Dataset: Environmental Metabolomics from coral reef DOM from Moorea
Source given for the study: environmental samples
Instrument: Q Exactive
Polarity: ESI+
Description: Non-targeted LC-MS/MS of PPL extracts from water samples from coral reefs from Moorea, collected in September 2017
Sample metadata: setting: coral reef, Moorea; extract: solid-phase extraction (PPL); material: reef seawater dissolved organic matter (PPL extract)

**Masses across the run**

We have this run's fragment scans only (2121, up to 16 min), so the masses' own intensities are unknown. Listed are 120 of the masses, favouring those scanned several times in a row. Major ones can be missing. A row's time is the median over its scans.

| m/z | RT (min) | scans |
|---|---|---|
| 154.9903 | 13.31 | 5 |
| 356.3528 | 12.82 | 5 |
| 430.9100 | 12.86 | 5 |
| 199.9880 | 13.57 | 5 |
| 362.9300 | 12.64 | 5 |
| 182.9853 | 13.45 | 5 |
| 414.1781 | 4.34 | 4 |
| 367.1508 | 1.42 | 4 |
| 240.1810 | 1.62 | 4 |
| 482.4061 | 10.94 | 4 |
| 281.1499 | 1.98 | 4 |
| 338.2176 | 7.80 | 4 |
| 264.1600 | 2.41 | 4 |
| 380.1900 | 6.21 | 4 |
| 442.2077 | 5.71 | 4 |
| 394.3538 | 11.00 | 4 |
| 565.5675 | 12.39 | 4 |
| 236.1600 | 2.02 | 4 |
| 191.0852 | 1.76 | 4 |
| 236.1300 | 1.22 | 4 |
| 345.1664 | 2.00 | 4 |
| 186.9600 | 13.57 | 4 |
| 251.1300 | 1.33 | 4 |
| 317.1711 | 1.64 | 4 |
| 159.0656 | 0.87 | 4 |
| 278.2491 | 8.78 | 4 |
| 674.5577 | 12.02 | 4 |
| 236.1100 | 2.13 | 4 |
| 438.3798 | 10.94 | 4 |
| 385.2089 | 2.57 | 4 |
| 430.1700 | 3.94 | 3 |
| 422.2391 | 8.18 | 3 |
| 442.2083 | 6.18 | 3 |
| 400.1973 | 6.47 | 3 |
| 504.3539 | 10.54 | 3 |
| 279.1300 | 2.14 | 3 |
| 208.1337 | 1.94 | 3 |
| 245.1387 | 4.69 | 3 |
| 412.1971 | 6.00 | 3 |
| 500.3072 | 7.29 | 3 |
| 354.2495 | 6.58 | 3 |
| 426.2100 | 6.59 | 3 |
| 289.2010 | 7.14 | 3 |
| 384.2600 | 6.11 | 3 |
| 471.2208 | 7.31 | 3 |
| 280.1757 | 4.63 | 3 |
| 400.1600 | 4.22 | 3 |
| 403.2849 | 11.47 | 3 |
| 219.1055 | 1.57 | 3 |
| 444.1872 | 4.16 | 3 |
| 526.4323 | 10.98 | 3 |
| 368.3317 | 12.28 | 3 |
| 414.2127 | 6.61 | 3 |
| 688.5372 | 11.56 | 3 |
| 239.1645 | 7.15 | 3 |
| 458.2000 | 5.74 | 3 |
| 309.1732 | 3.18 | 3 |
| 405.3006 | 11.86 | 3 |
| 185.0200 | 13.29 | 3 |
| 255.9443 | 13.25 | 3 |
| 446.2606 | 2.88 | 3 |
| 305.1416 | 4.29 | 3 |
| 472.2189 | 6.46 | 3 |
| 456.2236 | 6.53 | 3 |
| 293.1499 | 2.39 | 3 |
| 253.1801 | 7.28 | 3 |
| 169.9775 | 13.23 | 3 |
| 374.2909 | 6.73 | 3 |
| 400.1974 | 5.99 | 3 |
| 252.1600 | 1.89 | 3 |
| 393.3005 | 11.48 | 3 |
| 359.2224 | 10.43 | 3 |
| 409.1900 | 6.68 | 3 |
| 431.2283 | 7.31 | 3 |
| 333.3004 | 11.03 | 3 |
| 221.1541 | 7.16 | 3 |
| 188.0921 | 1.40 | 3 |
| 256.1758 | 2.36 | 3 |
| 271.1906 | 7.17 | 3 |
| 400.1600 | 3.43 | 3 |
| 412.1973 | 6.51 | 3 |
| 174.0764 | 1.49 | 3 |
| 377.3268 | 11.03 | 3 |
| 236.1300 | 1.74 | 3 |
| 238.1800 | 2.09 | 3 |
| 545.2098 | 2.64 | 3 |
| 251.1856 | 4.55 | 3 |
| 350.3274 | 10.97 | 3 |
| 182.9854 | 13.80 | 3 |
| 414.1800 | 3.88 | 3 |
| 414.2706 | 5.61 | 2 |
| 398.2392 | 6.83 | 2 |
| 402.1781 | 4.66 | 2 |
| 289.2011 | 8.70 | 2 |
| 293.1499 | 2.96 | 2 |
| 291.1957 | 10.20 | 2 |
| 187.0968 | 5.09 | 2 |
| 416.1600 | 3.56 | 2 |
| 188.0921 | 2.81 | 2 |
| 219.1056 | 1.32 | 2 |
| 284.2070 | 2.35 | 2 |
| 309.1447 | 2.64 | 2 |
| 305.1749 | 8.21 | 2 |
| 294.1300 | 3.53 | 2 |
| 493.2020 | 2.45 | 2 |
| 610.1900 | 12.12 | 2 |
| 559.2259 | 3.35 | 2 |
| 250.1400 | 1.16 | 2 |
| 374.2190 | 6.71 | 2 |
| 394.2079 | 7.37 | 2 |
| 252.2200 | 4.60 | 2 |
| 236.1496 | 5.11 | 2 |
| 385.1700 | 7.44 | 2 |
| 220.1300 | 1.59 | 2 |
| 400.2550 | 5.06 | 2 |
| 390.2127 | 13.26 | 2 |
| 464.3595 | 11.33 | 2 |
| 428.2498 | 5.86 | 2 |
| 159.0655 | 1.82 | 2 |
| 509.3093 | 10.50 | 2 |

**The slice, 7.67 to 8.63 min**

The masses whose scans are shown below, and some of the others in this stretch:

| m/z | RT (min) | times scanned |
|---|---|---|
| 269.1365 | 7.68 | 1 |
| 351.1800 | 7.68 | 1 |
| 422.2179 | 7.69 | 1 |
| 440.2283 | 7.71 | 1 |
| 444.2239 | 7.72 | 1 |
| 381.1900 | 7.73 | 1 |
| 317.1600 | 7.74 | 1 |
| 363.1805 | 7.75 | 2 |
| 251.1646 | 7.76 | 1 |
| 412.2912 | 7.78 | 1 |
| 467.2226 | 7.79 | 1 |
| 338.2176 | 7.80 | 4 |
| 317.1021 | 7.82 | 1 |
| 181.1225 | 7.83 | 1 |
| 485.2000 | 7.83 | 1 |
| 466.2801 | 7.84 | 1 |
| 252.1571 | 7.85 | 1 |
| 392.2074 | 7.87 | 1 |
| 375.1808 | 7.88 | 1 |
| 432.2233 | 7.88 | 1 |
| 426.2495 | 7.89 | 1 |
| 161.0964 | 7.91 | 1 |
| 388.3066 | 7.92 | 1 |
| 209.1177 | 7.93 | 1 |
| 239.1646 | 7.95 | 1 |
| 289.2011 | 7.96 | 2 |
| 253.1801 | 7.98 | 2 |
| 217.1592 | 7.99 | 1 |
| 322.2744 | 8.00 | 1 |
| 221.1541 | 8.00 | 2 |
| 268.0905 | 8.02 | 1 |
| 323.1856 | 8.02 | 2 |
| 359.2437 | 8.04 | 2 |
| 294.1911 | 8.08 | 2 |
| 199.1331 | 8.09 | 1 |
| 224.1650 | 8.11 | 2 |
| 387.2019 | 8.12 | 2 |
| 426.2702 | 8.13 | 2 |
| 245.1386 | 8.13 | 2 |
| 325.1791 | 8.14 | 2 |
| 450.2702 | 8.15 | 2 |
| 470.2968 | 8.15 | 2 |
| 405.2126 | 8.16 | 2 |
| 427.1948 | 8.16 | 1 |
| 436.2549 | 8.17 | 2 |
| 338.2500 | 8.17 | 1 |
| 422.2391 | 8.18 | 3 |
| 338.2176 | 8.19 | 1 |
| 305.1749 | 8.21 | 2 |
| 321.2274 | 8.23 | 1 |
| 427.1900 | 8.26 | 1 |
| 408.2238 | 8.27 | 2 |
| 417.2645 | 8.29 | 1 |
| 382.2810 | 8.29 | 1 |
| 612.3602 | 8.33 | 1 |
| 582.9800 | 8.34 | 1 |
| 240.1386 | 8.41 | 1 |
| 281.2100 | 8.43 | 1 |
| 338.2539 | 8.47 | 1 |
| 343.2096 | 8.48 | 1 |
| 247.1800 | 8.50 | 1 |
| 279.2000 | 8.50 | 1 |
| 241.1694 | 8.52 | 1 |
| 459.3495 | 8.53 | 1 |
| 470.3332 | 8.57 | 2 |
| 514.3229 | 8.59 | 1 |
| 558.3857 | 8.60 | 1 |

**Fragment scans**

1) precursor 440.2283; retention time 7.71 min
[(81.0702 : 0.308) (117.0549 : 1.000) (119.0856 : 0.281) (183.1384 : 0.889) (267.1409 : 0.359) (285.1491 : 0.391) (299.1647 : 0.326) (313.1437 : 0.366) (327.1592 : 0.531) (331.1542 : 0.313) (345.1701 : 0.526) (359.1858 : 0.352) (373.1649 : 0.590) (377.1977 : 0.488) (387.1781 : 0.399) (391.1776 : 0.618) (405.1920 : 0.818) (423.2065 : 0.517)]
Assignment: C22H34NO8+; most likely C22H30O8 as [M+NH4]+. No structure assigned. Confidence 0.98.
Peaks: 81.0702: C6H9+ | 117.0549: C5H9O3+ | 119.0856: C9H11+ | 183.1384: C11H19O2+ | 299.1647: C19H23O3+ | 313.1437: C19H21O4+ | 327.1592: C20H23O4+ | 331.1542: C19H23O5+ | 345.1701: C20H25O5+ | 359.1858: C21H27O5+ | 373.1649: C21H25O6+ | 377.1977: C21H29O6+ (CH5NO2 lost) | 405.1920: C22H29O7+ (H2O + NH3 lost)

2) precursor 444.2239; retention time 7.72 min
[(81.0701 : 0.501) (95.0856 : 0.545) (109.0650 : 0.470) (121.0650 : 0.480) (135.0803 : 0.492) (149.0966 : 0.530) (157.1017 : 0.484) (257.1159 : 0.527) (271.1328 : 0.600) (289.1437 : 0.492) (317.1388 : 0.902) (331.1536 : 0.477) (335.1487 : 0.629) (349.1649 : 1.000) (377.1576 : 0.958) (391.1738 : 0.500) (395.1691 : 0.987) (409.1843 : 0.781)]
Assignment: C21H34NO9+; most likely C21H30O9 as [M+NH4]+. No structure assigned. Confidence 0.94.
Peaks: 81.0701: C6H9+ | 95.0856: C7H11+ | 109.0650: C7H9O+ | 121.0650: C8H9O+ | 135.0803: C9H11O+ | 149.0966: C10H13O+ | 157.1017: C12H13+ | 317.1388: C18H21O5+ | 331.1536: C19H23O5+ | 335.1487: C18H23O6+ | 349.1649: C19H25O6+

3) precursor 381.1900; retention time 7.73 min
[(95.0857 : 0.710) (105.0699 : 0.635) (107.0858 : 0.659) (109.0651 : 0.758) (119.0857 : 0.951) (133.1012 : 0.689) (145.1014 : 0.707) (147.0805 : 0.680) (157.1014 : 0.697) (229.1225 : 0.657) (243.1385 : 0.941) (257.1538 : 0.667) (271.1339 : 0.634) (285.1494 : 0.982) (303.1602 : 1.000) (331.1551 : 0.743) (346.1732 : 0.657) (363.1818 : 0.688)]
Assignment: C20H29O7+; most likely C20H28O7 as [M+H]+. No structure assigned. Confidence 0.95.
Peaks: 95.0857: C7H11+ | 105.0699: C8H9+ | 107.0858: C8H11+ | 109.0651: C7H9O+ | 119.0857: C9H11+ | 133.1012: C10H13+ | 145.1014: C11H13+ | 147.0805: C10H11O+ | 157.1014: C12H13+ | 229.1225: C15H17O2+ | 243.1385: C16H19O2+ | 257.1538: C17H21O2+ | 271.1339: C17H19O3+ | 285.1494: C18H21O3+ | 303.1602: C18H23O4+ (C2H6O3 lost) | 331.1551: C19H23O5+ | 363.1818: C20H27O6+ (H2O lost)

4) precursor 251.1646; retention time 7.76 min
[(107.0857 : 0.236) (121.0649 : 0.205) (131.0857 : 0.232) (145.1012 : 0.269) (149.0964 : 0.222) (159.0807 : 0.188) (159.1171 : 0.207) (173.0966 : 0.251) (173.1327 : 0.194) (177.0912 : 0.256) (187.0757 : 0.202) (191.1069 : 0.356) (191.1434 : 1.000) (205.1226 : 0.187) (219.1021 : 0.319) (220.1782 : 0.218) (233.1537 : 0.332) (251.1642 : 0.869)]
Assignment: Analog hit: artemisinin | CC1CCC2C(C)C(=O)OC3OC4(C)CCC1C32OO4 | [M+H-H2O]+ | delta -13.9793 | +H2 -O. That gives C15H23O3+. The scaffold is a hypothesis.
Peaks: 107.0857: C8H11+ | 121.0649: C8H9O+ | 131.0857: C10H11+ | 145.1012: C11H13+ | 149.0964: C10H13O+ | 159.1171: C12H15+ (C3H8O3 lost) | 173.0966: C12H13O+ | 173.1327: C13H17+ (C2H6O3 lost) | 177.0912: C11H13O2+ (C4H10O lost) | 191.1069: C12H15O2+ (C3H8O lost) | 191.1434: C13H19O+ (C2H4O2 lost) | 205.1226: C13H17O2+ (C2H6O lost) | 233.1537: C15H21O2+ (H2O lost) | 251.1642: precursor

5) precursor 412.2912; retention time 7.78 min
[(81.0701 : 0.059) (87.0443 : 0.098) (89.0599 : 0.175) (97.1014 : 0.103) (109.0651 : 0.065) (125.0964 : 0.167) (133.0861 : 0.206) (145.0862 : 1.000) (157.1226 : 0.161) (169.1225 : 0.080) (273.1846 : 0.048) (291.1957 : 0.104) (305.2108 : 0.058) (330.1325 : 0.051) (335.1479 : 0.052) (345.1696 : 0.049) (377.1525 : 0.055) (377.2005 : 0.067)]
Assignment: C19H42NO8+; most likely C19H38O8 as [M+NH4]+. No structure assigned. This scan alone may not settle the call. Confidence 0.89.
Peaks: 81.0701: C6H9+ | 87.0443: C4H7O2+ | 89.0599: C4H9O2+ | 97.1014: C7H13+ | 109.0651: C7H9O+ | 125.0964: C8H13O+ | 133.0861: C6H13O3+ | 145.0862: C7H13O3+ | 157.1226: C9H17O2+ | 169.1225: C10H17O2+

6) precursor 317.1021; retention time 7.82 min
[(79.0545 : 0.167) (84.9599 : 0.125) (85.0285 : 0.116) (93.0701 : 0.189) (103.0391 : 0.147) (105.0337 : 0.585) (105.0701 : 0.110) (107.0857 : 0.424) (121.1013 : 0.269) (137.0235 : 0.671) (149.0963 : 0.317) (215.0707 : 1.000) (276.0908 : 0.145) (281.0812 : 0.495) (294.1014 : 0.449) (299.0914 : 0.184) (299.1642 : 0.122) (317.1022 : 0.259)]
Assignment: C17H17O6+; most likely C17H16O6 as [M+H]+. No structure assigned. Confidence 0.92.
Peaks: 79.0545: C6H7+ | 85.0285: C4H5O2+ | 93.0701: C7H9+ | 103.0391: C4H7O3+ | 105.0337: C7H5O+ | 105.0701: C8H9+ | 107.0857: C8H11+ | 121.1013: C9H13+ | 137.0235: C7H5O3+ | 149.0963: C10H13O+ | 215.0707: C13H11O3+ | 281.0812: C17H13O4+ (2 H2O lost) | 299.0914: C17H15O5+ (H2O lost) | 317.1022: precursor

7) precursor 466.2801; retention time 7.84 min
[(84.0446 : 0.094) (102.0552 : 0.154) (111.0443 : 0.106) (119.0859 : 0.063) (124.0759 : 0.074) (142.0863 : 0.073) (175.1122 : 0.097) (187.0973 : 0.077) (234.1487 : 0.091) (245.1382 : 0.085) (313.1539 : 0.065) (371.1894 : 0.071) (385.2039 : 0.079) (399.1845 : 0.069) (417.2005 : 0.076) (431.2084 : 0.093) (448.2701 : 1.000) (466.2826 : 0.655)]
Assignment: The ion is C25H40NO7+. Confidence 1.00.
Peaks: 84.0446: C4H6NO+ | 102.0552: C4H8NO2+ | 111.0443: C6H7O2+ | 119.0859: C9H11+ | 124.0759: C7H10NO+ | 142.0863: C7H12NO2+ | 175.1122: C12H15O+ | 187.0973: C9H15O4+ | 234.1487: C14H20NO2+ | 245.1382: C12H21O5+ | 448.2701: C25H38NO6+ (H2O lost) | 466.2826: precursor

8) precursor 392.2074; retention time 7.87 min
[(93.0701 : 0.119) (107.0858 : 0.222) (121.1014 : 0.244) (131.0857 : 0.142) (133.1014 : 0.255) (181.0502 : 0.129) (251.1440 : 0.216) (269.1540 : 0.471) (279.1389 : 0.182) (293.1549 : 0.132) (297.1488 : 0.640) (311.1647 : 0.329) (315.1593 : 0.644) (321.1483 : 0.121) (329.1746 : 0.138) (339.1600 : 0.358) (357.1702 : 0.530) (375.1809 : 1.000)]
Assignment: C21H30NO6+; most likely C21H26O6 as [M+NH4]+. No structure assigned. Confidence 0.99.
Peaks: 93.0701: C7H9+ | 107.0858: C8H11+ | 121.1014: C9H13+ | 131.0857: C10H11+ | 133.1014: C10H13+ | 181.0502: C9H9O4+ | 251.1440: C18H19O+ | 269.1540: C18H21O2+ | 279.1389: C19H19O2+ | 293.1549: C20H21O2+ | 297.1488: C19H21O3+ | 311.1647: C20H23O3+ | 315.1593: C19H23O4+ (C2H7NO2 lost) | 321.1483: C21H21O3+ | 329.1746: C20H25O4+ (CH5NO2 lost) | 339.1600: C21H23O4+ (2 H2O + NH3 lost) | 357.1702: C21H25O5+ (H2O + NH3 lost) | 375.1809: C21H27O6+ (NH3 lost)

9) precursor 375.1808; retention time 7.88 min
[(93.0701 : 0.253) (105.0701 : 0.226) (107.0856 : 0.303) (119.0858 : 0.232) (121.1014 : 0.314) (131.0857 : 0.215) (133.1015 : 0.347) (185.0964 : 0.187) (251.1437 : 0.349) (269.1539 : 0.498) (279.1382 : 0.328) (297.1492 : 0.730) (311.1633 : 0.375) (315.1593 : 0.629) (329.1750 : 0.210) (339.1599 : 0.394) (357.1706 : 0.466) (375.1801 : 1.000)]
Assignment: Comes out with scan 8, and the two masses fit one molecule, C21H26O6, as [M+NH4]+ there and [M+H]+ here. So this ion is probably C21H27O6+.
Peaks: 93.0701: C7H9+ | 105.0701: C8H9+ | 107.0856: C8H11+ | 119.0858: C9H11+ | 121.1014: C9H13+ | 131.0857: C10H11+ | 133.1015: C10H13+ | 185.0964: C13H13O+ | 251.1437: C18H19O+ | 269.1539: C18H21O2+ | 279.1382: C19H19O2+ | 297.1492: C19H21O3+ (C2H6O3 lost) | 315.1593: C19H23O4+ (C2H4O2 lost) | 329.1750: C20H25O4+ (CH2O2 lost) | 339.1599: C21H23O4+ (2 H2O lost) | 357.1706: C21H25O5+ (H2O lost) | 375.1801: precursor

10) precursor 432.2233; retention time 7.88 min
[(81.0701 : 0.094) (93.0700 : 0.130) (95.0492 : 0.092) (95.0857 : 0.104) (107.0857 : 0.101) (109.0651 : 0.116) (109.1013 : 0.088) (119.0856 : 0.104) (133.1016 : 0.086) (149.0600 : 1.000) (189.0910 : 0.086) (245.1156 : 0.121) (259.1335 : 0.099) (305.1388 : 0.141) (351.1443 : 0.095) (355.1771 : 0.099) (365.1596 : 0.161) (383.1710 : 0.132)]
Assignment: Ion formula probably C20H34NO9+. Confidence 0.74.
Peaks: 81.0701: C6H9+ | 93.0700: C7H9+ | 95.0492: C6H7O+ | 95.0857: C7H11+ | 107.0857: C8H11+ | 109.0651: C7H9O+ | 109.1013: C8H13+ | 119.0856: C9H11+ | 133.1016: C10H13+ | 149.0600: C9H9O2+ | 189.0910: C12H13O2+ | 305.1388: C17H21O5+ | 351.1443: C18H23O7+ | 365.1596: C19H25O7+ | 383.1710: C19H27O8+

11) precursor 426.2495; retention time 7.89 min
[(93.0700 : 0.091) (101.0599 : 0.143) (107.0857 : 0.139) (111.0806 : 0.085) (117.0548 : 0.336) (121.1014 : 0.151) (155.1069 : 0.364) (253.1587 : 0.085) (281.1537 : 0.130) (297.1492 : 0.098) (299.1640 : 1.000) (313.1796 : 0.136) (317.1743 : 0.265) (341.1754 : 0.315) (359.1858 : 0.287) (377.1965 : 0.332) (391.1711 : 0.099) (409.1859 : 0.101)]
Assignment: C22H36NO7+; most likely C22H32O7 as [M+NH4]+. No structure assigned. Confidence 0.94.
Peaks: 93.0700: C7H9+ | 101.0599: C5H9O2+ | 107.0857: C8H11+ | 111.0806: C7H11O+ | 117.0548: C5H9O3+ | 121.1014: C9H13+ | 155.1069: C9H15O2+ | 281.1537: C19H21O2+ | 297.1492: C19H21O3+ | 299.1640: C19H23O3+ | 313.1796: C20H25O3+ | 317.1743: C19H25O4+ | 341.1754: C21H25O4+ | 359.1858: C21H27O5+ | 377.1965: C21H29O6+

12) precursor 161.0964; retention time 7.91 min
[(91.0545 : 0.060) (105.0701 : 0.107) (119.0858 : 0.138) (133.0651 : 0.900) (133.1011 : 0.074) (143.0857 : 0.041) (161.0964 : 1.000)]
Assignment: The ion is C11H13O+. Confidence 1.00.
Peaks: 91.0545: C7H7+ (C4H6O lost) | 105.0701: C8H9+ (C3H4O lost) | 119.0858: C9H11+ (C2H2O lost) | 133.0651: C9H9O+ (C2H4 lost) | 133.1011: C10H13+ (CO lost) | 143.0857: C11H11+ (H2O lost) | 161.0964: precursor

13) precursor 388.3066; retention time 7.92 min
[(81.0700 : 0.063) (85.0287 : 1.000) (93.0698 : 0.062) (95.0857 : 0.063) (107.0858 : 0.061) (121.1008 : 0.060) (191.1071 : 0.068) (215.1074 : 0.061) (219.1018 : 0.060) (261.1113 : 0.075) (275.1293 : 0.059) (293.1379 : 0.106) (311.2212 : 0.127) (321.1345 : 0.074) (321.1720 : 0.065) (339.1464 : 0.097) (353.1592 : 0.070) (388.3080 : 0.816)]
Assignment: The ion is C21H42NO5+. Confidence 0.93.
Peaks: 81.0700: C6H9+ | 85.0287: C4H5O2+ | 93.0698: C7H9+ | 95.0857: C7H11+ | 107.0858: C8H11+ | 121.1008: C9H13+ | 191.1071: C12H15O2+ | 311.2212: C18H31O4+ | 388.3080: precursor

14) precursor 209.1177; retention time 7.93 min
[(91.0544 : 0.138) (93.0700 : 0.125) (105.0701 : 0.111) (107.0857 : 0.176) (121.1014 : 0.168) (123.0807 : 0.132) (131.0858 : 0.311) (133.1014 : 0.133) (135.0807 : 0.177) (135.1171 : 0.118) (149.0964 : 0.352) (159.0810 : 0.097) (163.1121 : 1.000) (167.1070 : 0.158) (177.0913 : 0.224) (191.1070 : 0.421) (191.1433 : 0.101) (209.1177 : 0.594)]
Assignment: The ion is C12H17O3+. Confidence 1.00.
Peaks: 91.0544: C7H7+ | 93.0700: C7H9+ | 105.0701: C8H9+ | 107.0857: C8H11+ | 121.1014: C9H13+ (C3H4O3 lost) | 123.0807: C8H11O+ (C4H6O2 lost) | 131.0858: C10H11+ (C2H6O3 lost) | 133.1014: C10H13+ (C2H4O3 lost) | 135.0807: C9H11O+ (C3H6O2 lost) | 135.1171: C10H15+ (C2H2O3 lost) | 149.0964: C10H13O+ (C2H4O2 lost) | 159.0810: C11H11O+ | 163.1121: C11H15O+ (CH2O2 lost) | 167.1070: C10H15O2+ (C2H2O lost) | 177.0913: C11H13O2+ (CH4O lost) | 191.1070: C12H15O2+ (H2O lost) | 209.1177: precursor

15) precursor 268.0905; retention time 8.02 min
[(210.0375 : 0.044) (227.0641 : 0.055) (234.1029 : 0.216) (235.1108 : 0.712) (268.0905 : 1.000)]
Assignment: C15H14N3S+; most likely C15H13N3S as [M+H]+. No structure assigned. Confidence 0.89.
Peaks: 210.0375: C13H8NS+ (C2H6N2 lost) | 227.0641: C13H11N2S+ (C2H3N lost) | 234.1029: C15H12N3+ (H2S lost) | 235.1108: C15H13N3+• | 268.0905: precursor

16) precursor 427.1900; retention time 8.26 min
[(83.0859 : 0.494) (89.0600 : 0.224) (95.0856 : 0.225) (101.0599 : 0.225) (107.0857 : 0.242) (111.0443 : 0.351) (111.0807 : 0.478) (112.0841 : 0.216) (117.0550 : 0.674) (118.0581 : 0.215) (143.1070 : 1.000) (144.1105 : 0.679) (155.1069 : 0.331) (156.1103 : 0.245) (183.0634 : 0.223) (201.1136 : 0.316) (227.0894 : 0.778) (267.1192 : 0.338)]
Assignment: Fragments with one fitting formula: 155.1069 C9H15O2+, 143.1070 C8H15O2+, 117.0550 C5H9O3+, 111.0807 C7H11O+, 111.0443 C6H7O2+, 107.0857 C8H11+, 101.0599 C5H9O2+, 95.0856 C7H11+, 89.0600 C4H9O2+, 83.0859 C6H11+. No formula scored well. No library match.

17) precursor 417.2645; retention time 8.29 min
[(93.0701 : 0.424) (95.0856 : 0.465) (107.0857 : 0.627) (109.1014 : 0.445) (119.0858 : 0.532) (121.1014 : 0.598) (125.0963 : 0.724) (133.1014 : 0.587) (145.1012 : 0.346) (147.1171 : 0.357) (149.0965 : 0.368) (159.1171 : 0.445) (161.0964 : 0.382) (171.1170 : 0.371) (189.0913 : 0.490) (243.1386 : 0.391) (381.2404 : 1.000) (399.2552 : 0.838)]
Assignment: The ion is C25H37O5+. Confidence 0.98.
Peaks: 93.0701: C7H9+ | 95.0856: C7H11+ | 107.0857: C8H11+ | 109.1014: C8H13+ | 119.0858: C9H11+ | 121.1014: C9H13+ | 125.0963: C8H13O+ | 133.1014: C10H13+ | 145.1012: C11H13+ | 147.1171: C11H15+ | 149.0965: C10H13O+ | 159.1171: C12H15+ | 161.0964: C11H13O+ | 171.1170: C13H15+ | 189.0913: C12H13O2+ | 243.1386: C16H19O2+

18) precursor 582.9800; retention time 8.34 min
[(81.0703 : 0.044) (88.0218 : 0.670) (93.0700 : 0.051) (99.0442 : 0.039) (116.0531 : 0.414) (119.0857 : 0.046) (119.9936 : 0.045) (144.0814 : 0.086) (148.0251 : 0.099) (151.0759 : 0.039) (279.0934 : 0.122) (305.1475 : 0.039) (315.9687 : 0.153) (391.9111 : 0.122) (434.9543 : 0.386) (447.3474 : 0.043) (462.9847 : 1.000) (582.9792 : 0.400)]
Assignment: Fragments with one fitting formula: 144.0814 C10H10N+, 93.0700 C7H9+. No formula scored well. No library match.

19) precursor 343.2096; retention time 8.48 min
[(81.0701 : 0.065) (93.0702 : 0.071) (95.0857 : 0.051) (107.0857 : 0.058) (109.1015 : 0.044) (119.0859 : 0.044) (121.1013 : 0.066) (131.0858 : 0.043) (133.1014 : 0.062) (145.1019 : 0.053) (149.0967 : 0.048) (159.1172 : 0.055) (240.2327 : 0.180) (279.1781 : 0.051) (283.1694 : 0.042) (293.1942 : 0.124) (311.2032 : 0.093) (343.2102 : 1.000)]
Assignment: Ion formula probably C16H32NaO6+. This ion alone may not settle the call. Confidence 0.64.
Peaks: 81.0701: C6H9+ | 93.0702: C7H9+ | 95.0857: C7H11+ | 107.0857: C8H11+ | 109.1015: C8H13+ | 119.0859: C9H11+ | 121.1013: C9H13+ | 131.0858: C10H11+ | 133.1014: C10H13+ | 145.1019: C11H13+ | 149.0967: C10H13O+ | 159.1172: C12H15+ | 343.2102: precursor

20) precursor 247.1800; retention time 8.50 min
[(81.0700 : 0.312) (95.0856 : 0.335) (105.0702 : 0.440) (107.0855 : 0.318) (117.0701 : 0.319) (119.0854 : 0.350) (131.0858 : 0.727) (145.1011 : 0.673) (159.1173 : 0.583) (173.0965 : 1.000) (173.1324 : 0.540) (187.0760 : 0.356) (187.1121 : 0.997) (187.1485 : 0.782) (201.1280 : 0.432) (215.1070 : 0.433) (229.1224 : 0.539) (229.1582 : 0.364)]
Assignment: Fragments with one fitting formula: 173.1324 C13H17+, 159.1173 C12H15+, 145.1011 C11H13+, 131.0858 C10H11+, 119.0854 C9H11+, 117.0701 C9H9+, 107.0855 C8H11+, 105.0702 C8H9+, 95.0856 C7H11+, 81.0700 C6H9+. Ranked ion formulas (unconfirmed): C15H23N2O+ 0.13. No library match.

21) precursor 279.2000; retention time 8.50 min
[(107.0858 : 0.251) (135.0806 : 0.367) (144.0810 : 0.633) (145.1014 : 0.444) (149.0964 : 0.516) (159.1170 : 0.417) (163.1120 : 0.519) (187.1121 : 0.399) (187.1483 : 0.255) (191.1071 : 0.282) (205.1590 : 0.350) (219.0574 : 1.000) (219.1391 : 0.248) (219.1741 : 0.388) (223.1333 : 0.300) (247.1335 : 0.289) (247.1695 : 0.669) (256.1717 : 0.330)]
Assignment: No formula scored well. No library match.

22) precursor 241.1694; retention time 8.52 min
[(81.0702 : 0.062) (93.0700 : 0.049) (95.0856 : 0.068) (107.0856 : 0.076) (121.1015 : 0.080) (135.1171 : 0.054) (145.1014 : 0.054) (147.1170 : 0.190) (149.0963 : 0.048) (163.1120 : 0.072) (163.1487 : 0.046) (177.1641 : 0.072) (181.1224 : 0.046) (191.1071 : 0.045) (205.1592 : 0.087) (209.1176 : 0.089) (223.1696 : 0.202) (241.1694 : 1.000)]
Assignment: Fragments with one fitting formula: 163.1487 C12H19+, 147.1170 C11H15+, 145.1014 C11H13+, 135.1171 C10H15+, 121.1015 C9H13+, 107.0856 C8H11+, 95.0856 C7H11+, 93.0700 C7H9+, 81.0702 C6H9+. No formula scored well. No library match.

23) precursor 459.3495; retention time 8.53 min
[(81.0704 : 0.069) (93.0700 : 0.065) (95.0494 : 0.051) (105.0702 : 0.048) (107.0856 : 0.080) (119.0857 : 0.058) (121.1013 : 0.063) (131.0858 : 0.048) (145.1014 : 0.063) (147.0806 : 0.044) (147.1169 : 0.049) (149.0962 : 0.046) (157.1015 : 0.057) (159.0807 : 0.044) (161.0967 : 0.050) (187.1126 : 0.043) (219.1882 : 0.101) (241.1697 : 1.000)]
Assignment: Fragments with one fitting formula: 157.1015 C12H13+, 145.1014 C11H13+, 121.1013 C9H13+, 119.0857 C9H11+, 107.0856 C8H11+, 95.0494 C6H7O+, 93.0700 C7H9+, 81.0704 C6H9+. No formula scored well. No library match.

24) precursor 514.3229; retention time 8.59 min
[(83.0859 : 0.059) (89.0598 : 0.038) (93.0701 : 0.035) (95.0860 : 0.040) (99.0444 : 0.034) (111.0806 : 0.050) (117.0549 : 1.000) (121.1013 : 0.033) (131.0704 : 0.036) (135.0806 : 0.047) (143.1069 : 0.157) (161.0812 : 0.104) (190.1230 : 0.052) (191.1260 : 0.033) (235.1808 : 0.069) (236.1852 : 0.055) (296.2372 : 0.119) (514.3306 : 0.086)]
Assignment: C23H48NO11+; most likely C23H44O11 as [M+NH4]+. No structure assigned. Confidence 0.86. Likely class: Carboxylic acids and derivatives.
Peaks: 83.0859: C6H11+ | 95.0860: C7H11+ | 111.0806: C7H11O+ | 117.0549: C5H9O3+ | 135.0806: C9H11O+ | 143.1069: C8H15O2+ | 161.0812: C7H13O4+ | 190.1230: C12H16NO+ | 236.1852: C11H26NO4+

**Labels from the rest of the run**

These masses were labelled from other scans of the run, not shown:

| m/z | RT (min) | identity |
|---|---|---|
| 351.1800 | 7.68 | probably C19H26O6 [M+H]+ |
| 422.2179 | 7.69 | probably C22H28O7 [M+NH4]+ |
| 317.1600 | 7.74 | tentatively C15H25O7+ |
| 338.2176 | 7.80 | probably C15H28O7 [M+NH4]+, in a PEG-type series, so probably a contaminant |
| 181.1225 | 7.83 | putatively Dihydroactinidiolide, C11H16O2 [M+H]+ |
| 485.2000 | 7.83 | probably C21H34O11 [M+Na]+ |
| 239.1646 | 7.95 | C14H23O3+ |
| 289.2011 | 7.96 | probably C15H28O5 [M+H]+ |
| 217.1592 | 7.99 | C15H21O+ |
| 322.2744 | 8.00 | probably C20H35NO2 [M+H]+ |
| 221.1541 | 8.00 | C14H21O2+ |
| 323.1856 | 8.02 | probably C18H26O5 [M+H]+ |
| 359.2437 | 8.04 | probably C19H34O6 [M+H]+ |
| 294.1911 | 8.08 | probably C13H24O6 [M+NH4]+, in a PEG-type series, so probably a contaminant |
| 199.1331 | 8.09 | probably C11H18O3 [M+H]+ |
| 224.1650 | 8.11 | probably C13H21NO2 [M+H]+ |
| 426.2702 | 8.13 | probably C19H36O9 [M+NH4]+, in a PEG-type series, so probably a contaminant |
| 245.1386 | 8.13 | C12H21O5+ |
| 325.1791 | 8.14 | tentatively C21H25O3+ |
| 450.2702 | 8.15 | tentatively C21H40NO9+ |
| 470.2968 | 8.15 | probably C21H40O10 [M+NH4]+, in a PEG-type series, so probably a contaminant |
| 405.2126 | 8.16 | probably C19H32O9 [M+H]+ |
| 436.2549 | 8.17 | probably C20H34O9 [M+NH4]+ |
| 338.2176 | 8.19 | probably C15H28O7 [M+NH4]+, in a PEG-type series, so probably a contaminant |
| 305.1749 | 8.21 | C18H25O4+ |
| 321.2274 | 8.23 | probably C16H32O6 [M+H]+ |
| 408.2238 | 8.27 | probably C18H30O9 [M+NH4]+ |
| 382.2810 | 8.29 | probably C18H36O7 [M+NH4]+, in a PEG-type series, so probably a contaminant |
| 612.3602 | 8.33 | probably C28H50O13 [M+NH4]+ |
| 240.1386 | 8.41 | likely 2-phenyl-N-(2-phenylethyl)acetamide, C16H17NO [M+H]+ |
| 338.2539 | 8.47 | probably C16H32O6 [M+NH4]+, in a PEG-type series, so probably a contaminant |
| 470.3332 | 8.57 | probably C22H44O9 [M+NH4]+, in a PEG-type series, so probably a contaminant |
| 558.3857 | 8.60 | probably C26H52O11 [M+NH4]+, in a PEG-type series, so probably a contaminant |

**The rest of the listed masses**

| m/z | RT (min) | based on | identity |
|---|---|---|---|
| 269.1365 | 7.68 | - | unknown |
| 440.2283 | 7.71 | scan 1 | probably C22H30O8 [M+NH4]+ |
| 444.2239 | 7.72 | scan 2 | probably C21H30O9 [M+NH4]+ |
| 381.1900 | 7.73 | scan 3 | probably C20H28O7 [M+H]+ |
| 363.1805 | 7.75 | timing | probably [M+H-H2O]+ of the molecule that gives 381.1900 (C20H28O7) |
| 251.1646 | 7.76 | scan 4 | C15H23O3+ |
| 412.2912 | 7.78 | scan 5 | probably C19H38O8 [M+NH4]+ |
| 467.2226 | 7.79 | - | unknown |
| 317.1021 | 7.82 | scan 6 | probably C17H16O6 [M+H]+ |
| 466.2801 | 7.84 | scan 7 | C25H40NO7+ |
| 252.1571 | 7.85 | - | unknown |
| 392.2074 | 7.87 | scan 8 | probably C21H26O6 [M+NH4]+ |
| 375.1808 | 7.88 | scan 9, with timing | probably [M+H]+ of the molecule that gives 392.2074 (C21H26O6) |
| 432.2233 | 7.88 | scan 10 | tentatively C20H34NO9+ |
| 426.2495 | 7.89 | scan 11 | probably C22H32O7 [M+NH4]+ |
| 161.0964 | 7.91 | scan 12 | C11H13O+ |
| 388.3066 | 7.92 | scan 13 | C21H42NO5+ |
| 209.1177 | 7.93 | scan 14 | C12H17O3+ |
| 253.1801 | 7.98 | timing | probably [M+H-2H2O]+ of the molecule that gives 289.2011 (C15H28O5) |
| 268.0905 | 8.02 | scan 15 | probably C15H13N3S [M+H]+ |
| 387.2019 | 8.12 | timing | probably [M+H-H2O]+ of the molecule that gives 405.2126 (C19H32O9) |
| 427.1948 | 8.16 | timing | probably [M+Na]+ of the molecule that gives 405.2126 (C19H32O9) |
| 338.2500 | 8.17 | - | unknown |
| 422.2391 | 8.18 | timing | probably [M+NH4]+ of the molecule that gives 405.2126 (C19H32O9) |
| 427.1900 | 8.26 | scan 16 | unknown |
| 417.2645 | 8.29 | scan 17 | C25H37O5+ |
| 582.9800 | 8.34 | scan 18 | unknown |
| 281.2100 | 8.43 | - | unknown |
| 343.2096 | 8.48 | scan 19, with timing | probably [M+Na]+ of the molecule that gives 338.2539 (C16H32O6), in a PEG-type series, so probably a contaminant |
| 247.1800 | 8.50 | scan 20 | unknown |
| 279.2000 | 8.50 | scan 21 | unknown |
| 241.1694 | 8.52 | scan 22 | unknown |
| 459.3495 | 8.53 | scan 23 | unknown |
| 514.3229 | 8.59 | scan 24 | probably C23H44O11 [M+NH4]+, in a PEG-type series, so probably a contaminant |

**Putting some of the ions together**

- At 7.73 min, 2 masses probably come from one molecule, C20H28O7: 381.1900 [M+H]+ and 363.1805 [M+H-H2O]+.
- At 7.87 min, 2 masses probably come from one molecule, C21H26O6: 392.2074 [M+NH4]+ and 375.1808 [M+H]+.
- At 7.96 min, 2 masses probably come from one molecule, C15H28O5: 289.2011 [M+H]+ and 253.1801 [M+H-2H2O]+.
- At 8.16 min, 4 masses probably come from one molecule, C19H32O9: 405.2126 [M+H]+, 427.1948 [M+Na]+, 422.2391 [M+NH4]+ and 387.2019 [M+H-H2O]+.
- At 8.47 min, 2 masses probably come from one molecule, C16H32O6, in a PEG-type series, so probably a contaminant: 338.2539 [M+NH4]+ and 343.2096 [M+Na]+.